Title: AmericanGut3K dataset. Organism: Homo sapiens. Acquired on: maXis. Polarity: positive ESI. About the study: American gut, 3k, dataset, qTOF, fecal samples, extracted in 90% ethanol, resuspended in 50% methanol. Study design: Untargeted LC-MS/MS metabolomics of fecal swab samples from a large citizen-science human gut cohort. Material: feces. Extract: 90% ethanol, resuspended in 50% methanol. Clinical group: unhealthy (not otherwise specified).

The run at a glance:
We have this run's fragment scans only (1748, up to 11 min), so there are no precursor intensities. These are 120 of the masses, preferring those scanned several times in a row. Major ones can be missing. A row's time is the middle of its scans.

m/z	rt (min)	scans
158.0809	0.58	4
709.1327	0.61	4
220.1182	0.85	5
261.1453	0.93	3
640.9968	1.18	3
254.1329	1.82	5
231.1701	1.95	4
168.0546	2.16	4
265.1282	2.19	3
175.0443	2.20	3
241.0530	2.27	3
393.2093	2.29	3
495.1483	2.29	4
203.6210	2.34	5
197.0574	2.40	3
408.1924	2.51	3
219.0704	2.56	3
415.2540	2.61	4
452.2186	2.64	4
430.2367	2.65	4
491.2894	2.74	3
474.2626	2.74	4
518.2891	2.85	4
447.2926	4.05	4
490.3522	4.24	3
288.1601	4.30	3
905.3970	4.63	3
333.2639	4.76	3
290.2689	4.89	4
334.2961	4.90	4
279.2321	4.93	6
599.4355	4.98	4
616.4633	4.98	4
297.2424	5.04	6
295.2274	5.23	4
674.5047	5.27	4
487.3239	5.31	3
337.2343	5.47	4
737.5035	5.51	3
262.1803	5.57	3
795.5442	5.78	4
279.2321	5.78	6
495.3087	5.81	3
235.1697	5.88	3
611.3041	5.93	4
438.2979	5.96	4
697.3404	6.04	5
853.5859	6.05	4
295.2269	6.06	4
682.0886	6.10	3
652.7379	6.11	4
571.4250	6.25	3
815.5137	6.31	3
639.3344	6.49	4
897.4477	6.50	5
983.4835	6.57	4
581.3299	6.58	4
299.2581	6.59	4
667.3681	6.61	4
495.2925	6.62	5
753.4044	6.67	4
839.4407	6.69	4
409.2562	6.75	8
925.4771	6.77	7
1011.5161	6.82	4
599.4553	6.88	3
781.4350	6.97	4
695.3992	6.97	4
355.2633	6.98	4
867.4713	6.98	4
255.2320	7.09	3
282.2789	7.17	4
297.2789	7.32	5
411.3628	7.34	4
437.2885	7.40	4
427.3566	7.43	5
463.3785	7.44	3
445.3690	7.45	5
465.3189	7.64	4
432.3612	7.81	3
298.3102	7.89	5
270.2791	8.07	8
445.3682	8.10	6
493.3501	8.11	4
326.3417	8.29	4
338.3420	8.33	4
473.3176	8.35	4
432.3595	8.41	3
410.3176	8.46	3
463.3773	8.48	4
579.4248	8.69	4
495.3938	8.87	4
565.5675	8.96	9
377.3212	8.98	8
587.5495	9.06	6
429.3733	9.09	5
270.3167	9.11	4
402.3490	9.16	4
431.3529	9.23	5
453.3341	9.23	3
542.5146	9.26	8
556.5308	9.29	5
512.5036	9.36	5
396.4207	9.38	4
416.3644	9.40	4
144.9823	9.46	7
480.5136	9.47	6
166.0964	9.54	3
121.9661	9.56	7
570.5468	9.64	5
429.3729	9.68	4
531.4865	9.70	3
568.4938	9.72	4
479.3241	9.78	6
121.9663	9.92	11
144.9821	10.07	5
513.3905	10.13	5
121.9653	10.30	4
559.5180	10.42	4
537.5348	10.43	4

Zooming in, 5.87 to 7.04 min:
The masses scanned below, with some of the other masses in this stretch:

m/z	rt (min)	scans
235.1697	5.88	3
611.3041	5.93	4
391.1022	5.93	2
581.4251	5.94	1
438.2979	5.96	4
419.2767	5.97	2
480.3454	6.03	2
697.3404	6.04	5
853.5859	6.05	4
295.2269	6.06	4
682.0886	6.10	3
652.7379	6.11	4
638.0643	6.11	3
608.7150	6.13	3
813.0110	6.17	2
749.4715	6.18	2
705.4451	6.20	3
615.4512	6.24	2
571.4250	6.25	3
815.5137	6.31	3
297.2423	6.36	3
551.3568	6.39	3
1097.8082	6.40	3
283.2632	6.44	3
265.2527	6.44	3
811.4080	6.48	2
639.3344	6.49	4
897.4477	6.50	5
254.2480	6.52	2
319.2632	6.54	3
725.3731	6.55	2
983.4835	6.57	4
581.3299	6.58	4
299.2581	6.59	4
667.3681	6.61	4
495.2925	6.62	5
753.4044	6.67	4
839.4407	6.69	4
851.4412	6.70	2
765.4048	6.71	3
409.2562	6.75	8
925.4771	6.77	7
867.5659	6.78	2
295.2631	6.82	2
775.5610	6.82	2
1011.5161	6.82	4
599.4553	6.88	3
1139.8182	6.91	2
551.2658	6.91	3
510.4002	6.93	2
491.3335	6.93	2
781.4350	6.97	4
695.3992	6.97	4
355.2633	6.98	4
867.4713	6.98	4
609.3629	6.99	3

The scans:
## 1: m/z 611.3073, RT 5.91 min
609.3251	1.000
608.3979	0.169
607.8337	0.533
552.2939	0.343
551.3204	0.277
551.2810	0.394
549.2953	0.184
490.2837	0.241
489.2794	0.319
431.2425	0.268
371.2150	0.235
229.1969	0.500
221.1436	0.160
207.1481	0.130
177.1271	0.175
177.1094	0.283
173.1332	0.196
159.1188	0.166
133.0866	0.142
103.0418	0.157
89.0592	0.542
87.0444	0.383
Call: Mass differences fit C6H12O6 to 431.2425. Fragments with one fitting formula: 173.1332 C13H17+, 89.0592 C4H9O2+, 87.0444 C4H7O2+. Commonly read as 89.0592 (polyethylene glycol unit), though other structures fit.

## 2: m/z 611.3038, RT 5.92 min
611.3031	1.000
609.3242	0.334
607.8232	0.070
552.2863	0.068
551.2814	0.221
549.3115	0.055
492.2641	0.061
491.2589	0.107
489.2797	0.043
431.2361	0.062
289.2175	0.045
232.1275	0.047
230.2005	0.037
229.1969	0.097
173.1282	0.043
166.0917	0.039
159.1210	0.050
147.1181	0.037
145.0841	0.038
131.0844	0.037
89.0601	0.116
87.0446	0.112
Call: Best ion formula, uncertain: C29H48NaO12+. A better scan would help confirm this.

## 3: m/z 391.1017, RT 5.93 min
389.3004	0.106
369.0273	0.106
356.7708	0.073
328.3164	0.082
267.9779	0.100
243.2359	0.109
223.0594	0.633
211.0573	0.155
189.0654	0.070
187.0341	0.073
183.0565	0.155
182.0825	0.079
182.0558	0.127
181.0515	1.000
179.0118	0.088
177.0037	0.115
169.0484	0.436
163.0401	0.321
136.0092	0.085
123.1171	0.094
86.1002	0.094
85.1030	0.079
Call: Best ion formula, uncertain: C19H19O9+.

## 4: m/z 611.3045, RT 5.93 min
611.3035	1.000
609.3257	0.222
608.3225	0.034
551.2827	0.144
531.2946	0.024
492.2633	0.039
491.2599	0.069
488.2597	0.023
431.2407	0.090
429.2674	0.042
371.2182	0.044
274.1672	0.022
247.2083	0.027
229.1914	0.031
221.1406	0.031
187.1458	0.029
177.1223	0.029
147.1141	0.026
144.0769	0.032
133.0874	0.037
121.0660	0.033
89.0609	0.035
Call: Best ion formula, uncertain: C29H48NaO12+. Confidence 0.60.
Fragment ions: 371.2182: C21H32NaO4+; 429.2674: C19H41O10+; 431.2407: C23H36NaO6+; 531.2946: C28H44NaO8+ loss of CH4O4; 611.3035: C29H48NaO12+ precursor

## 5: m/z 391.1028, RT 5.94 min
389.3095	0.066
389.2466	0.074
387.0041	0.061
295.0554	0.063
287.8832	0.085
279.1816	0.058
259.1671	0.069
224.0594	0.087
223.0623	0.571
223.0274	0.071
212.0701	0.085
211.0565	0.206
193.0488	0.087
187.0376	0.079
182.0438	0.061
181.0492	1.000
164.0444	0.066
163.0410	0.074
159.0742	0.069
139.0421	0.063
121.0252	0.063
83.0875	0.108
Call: Best ion formula, uncertain: C19H19O9+. A better scan would help confirm this. Confidence 0.79.
Fragment ions: 181.0492: C9H9O4+; 187.0376: C11H7O3+; 193.0488: C10H9O4+

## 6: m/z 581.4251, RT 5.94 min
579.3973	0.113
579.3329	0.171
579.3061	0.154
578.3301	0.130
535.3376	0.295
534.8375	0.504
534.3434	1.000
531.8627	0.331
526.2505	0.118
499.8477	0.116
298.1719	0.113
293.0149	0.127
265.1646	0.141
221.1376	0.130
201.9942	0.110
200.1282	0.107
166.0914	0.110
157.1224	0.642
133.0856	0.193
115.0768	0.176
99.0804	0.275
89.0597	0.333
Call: Best ion formula, uncertain: C30H61O10+. Some main peaks are unassigned, so the spectrum may be mixed.

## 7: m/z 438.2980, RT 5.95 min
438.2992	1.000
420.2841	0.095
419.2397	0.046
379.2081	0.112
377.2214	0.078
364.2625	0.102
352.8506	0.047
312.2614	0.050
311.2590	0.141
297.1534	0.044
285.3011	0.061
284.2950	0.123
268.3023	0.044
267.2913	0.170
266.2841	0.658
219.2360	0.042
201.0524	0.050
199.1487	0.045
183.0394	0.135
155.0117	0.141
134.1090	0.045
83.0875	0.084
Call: Likely the lipid LPE O-16:1 (C21H44NO6P, [M+H]+). Confidence 0.82.
Fragment ions: 199.1487: C15H19+; 201.0524: C5H14O6P+; 266.2841: C18H36N+; 284.2950: C18H38NO+; 311.2590: C19H35O3+; 364.2625: C18H39NO4P+ loss of C3H6O2; 420.2841: C21H43NO5P+ loss of H2O; 438.2992: C21H45NO6P+ precursor

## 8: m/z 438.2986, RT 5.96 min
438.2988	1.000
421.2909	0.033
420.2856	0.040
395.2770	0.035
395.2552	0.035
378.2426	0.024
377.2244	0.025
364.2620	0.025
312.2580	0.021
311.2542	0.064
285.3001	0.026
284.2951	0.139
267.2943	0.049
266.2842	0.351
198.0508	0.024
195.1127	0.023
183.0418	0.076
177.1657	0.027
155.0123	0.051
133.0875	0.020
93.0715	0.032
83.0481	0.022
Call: Likely formula C21H44NO6P ([M+H]+, ion C21H45NO6P+). Confidence 0.91.
Fragment ions: 83.0481: C5H7O+; 183.0418: C5H12O5P+; 266.2842: C18H36N+; 284.2951: C18H38NO+; 364.2620: C18H39NO4P+ loss of C3H6O2; 395.2552: C19H40O6P+ loss of C2H5N; 420.2856: C21H43NO5P+ loss of H2O; 438.2988: C21H45NO6P+ precursor

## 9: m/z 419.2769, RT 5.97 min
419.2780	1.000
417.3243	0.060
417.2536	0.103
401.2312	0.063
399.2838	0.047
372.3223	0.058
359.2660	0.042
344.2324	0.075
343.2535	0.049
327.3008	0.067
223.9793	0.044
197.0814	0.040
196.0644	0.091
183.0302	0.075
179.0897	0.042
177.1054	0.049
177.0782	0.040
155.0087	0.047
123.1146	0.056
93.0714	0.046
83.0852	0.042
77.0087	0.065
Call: Best ion formula, uncertain: C25H39O5+. A better scan would help confirm this.

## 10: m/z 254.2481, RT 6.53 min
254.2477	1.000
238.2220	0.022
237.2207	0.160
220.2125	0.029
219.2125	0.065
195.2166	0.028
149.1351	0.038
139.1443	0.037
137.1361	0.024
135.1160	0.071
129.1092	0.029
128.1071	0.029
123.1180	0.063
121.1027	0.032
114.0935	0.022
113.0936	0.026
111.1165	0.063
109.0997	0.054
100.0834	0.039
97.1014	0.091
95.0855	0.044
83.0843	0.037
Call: The ion is C16H32NO+. A better scan would help confirm this.

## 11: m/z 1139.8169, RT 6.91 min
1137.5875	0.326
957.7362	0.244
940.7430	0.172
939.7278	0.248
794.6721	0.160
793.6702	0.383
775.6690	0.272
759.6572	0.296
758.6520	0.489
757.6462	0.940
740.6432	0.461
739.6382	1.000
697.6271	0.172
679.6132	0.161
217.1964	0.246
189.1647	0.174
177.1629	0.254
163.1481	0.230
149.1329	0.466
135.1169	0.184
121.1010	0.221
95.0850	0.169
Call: Fragments with one fitting formula: 163.1481 C12H19+, 149.1329 C11H17+, 135.1169 C10H15+, 121.1010 C9H13+, 95.0850 C7H11+.

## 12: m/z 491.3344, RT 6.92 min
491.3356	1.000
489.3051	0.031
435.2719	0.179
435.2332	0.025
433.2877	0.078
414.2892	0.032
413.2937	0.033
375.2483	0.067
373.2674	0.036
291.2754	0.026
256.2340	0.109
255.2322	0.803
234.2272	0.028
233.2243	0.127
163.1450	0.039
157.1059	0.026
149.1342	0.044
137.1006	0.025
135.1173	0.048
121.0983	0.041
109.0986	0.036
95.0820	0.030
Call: Best ion formula, uncertain: C27H48NaO6+. Confidence 0.58.
Fragment ions: 135.1173: C10H15+; 255.2322: C16H31O2+; 375.2483: C21H36NaO4+; 435.2719: C23H40NaO6+ loss of C4H8; 491.3356: C27H48NaO6+ precursor

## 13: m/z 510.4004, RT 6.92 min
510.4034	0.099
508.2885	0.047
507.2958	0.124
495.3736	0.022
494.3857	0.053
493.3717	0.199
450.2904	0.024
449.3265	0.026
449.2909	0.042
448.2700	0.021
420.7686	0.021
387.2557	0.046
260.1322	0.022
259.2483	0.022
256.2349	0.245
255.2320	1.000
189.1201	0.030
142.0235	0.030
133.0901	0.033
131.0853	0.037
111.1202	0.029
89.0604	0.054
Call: Best ion formula, uncertain: C26H56NO8+. The call may need more than this one scan. Confidence 0.68.
Fragment ions: 89.0604: C4H9O2+; 255.2320: C16H31O2+; 493.3717: C26H53O8+ loss of NH3; 510.4034: C26H56NO8+ precursor

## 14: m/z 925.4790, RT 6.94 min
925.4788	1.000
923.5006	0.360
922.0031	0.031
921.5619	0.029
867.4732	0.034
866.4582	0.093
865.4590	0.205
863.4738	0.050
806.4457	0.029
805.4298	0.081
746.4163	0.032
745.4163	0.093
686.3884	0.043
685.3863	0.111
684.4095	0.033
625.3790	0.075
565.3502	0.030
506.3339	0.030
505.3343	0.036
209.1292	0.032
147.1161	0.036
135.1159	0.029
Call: Best ion formula, uncertain: C45H74NaO18+. A better scan would help confirm this. Confidence 0.73.
Fragment ions: 135.1159: C10H15+; 147.1161: C11H15+; 565.3502: C33H50NaO6+; 685.3863: C37H58NaO10+; 805.4298: C41H66NaO14+; 863.4738: C44H72NaO15+ loss of CH2O3; 866.4582: C43H71NaO16+•; 925.4788: C45H74NaO18+ precursor

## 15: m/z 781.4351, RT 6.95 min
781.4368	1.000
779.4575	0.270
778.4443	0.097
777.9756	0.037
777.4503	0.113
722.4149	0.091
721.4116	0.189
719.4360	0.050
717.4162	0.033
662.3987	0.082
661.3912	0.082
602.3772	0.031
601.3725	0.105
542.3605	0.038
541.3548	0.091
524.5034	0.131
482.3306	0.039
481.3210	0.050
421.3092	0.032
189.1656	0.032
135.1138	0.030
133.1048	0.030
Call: Best ion formula, uncertain: C39H66NaO14+. A better scan would help confirm this.

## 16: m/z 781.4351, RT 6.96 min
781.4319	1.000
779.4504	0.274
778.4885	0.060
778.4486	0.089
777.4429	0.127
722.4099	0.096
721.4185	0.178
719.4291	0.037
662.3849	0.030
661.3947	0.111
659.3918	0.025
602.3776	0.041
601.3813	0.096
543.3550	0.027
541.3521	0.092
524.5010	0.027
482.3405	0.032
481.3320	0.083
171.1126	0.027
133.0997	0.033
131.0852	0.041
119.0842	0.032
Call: Best ion formula, uncertain: C39H66NaO14+. A better scan would help confirm this.

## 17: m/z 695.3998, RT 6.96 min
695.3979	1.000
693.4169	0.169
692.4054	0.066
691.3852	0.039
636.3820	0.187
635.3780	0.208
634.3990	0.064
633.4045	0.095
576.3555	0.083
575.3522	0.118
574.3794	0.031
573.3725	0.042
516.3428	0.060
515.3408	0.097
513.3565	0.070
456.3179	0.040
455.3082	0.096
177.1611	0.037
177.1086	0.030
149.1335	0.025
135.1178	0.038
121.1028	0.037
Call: Best ion formula, uncertain: C35H60NaO12+. A better scan would help confirm this. Confidence 0.76.
Fragment ions: 456.3179: C27H45NaO4+•; 515.3408: C24H51O11+; 516.3428: C29H49NaO6+•; 573.3725: C32H54NaO7+; 574.3794: C32H55NaO7+•; 575.3522: C31H52NaO8+; 695.3979: C35H60NaO12+ precursor

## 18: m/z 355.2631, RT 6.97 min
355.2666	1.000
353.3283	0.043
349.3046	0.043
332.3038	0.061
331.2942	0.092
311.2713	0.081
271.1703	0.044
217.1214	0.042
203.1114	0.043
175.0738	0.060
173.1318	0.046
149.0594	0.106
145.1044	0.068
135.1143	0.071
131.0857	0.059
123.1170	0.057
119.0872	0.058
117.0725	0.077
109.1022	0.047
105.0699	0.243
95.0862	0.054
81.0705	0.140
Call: Mass differences fit CO2 to 311.2713. Formula candidates: C24H35O2+ 0.55. If C24H35O2+: peaks explained: 311.2713 C23H35+, 271.1703 C18H23O2+, 217.1214 C14H17O2+, 173.1318 C13H17+, 149.0594 C9H9O2+, 131.0857 C10H11+, 123.1170 C9H15+, 105.0699 C8H9+, 95.0862 C7H11+, 81.0705 C6H9+.

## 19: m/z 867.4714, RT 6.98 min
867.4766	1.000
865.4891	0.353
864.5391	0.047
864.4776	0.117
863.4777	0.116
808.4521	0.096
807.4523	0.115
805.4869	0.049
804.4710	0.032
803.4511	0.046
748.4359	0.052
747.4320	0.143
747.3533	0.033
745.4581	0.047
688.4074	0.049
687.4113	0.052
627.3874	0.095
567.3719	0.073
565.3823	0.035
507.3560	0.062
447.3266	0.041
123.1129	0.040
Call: Mass differences fit C2H4O2 to 807.4523, CH2O2 + H2O to 803.4511.

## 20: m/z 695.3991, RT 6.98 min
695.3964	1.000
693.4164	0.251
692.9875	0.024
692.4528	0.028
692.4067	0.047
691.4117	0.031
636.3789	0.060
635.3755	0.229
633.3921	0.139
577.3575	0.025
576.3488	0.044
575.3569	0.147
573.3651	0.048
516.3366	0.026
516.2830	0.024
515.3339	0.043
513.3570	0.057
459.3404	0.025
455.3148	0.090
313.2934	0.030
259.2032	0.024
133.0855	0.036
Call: Best ion formula, uncertain: C35H60NaO12+. A better scan would help confirm this. Confidence 0.77.
Fragment ions: 259.2032: C16H28NaO+; 455.3148: C27H44NaO4+; 515.3339: C29H48NaO6+; 573.3651: C30H53O10+; 633.3921: C34H58NaO9+ loss of CH2O3; 635.3755: C33H56NaO10+ loss of C2H4O2; 695.3964: C35H60NaO12+ precursor

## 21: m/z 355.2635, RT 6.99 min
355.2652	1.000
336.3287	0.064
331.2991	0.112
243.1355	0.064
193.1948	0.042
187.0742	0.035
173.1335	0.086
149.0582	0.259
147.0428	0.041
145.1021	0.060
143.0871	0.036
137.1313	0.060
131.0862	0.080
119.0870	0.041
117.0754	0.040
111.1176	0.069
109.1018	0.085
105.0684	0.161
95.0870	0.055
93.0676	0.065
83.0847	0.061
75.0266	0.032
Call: Fragments with one fitting formula: 131.0862 C10H11+, 111.1176 C8H15+, 109.1018 C8H13+, 83.0847 C6H11+.

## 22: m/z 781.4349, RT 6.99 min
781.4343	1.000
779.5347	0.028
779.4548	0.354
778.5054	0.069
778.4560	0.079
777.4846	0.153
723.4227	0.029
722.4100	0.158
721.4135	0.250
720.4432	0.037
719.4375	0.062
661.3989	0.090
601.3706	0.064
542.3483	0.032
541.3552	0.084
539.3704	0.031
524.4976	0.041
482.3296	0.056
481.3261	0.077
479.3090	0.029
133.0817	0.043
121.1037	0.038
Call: Best ion formula, uncertain: C39H66NaO14+. A better scan would help confirm this.

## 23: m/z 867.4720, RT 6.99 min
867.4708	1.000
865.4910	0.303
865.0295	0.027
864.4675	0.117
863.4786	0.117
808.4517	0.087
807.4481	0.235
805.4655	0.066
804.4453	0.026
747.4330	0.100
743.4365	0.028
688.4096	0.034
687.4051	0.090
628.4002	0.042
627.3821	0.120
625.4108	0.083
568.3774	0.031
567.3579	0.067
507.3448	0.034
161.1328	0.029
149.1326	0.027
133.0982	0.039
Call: Mass differences fit C2H4O2 to 807.4481, C6H12O6 to 687.4051. Fragments with one fitting formula: 161.1328 C12H17+, 149.1326 C11H17+.

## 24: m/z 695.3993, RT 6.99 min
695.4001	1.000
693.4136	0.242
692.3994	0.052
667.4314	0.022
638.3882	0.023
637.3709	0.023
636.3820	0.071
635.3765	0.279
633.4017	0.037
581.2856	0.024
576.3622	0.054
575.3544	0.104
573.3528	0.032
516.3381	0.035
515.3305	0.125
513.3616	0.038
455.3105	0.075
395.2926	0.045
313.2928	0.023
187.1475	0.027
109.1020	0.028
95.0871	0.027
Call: Best ion formula, uncertain: C35H60NaO12+. A better scan would help confirm this. Confidence 0.78.
Fragment ions: 187.1475: C14H19+; 395.2926: C25H40NaO2+; 455.3105: C27H44NaO4+; 513.3616: C25H53O10+; 515.3305: C29H48NaO6+; 516.3381: C29H49NaO6+•; 695.4001: C35H60NaO12+ precursor

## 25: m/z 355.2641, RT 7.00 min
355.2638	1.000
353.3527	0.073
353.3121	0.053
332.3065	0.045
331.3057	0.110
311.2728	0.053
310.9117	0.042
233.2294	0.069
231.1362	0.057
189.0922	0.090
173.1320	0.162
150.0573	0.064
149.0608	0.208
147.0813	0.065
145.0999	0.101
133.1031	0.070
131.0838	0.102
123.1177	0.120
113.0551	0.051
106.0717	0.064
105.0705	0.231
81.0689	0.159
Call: The ion is C24H35O2+. A better scan would help confirm this.

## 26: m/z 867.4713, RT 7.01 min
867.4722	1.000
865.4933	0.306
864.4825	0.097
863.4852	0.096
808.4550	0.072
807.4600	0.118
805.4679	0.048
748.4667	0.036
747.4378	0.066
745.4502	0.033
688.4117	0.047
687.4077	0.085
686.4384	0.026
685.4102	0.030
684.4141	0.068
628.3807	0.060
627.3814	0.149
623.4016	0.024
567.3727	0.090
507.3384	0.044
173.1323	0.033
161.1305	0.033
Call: Mass differences fit C6H12O6 to 687.4077. Fragments with one fitting formula: 173.1323 C13H17+.

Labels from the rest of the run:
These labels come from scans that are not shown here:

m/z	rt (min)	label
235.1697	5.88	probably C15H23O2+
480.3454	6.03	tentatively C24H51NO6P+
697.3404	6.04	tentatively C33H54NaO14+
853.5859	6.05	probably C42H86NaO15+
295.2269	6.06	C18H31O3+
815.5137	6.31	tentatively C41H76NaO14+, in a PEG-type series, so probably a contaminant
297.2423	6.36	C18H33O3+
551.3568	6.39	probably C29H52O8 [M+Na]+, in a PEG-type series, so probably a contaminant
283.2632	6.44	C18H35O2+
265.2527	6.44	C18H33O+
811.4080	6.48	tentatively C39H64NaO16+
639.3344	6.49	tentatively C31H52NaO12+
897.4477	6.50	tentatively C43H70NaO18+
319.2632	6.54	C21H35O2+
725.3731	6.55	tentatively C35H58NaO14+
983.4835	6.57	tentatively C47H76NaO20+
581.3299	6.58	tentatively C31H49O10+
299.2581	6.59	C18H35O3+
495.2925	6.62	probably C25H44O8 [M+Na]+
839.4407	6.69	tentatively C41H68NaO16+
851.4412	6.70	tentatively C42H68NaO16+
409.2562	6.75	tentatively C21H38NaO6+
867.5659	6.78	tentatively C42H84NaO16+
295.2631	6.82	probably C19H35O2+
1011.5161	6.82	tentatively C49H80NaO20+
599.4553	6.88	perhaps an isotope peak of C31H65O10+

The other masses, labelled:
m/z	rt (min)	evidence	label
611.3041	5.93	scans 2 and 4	tentatively C29H48NaO12+
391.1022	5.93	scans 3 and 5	tentatively C19H19O9+
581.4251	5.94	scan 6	tentatively C30H61O10+ (the spectrum may be mixed)
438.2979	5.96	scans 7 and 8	likely LPE O-16:1, C21H44NO6P [M+H]+
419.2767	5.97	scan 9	tentatively C25H39O5+
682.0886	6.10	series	probably a PEG-type polymer or detergent, one of a series 44.026 Da apart in neutral mass
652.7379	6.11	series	probably a PEG-type polymer or detergent, one of a series 44.026 Da apart in neutral mass
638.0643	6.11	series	probably a PEG-type polymer or detergent, one of a series 44.026 Da apart in neutral mass
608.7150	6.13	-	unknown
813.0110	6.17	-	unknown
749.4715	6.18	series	probably a PEG-type polymer or detergent, one of a series 44.026 Da apart in neutral mass
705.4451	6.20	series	probably a PEG-type polymer or detergent, one of a series 44.026 Da apart in neutral mass
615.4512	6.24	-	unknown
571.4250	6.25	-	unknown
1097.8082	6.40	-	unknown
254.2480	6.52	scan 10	probably C16H32NO+
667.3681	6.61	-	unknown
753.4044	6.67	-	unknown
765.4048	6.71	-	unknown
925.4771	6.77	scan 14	tentatively C45H74NaO18+
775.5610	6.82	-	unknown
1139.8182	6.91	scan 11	unknown
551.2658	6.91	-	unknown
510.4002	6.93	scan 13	tentatively C26H56NO8+
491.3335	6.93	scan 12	tentatively C27H48NaO6+
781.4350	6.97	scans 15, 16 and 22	tentatively C39H66NaO14+
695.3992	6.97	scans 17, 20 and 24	tentatively C35H60NaO12+
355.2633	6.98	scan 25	probably C24H35O2+
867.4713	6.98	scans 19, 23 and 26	unknown
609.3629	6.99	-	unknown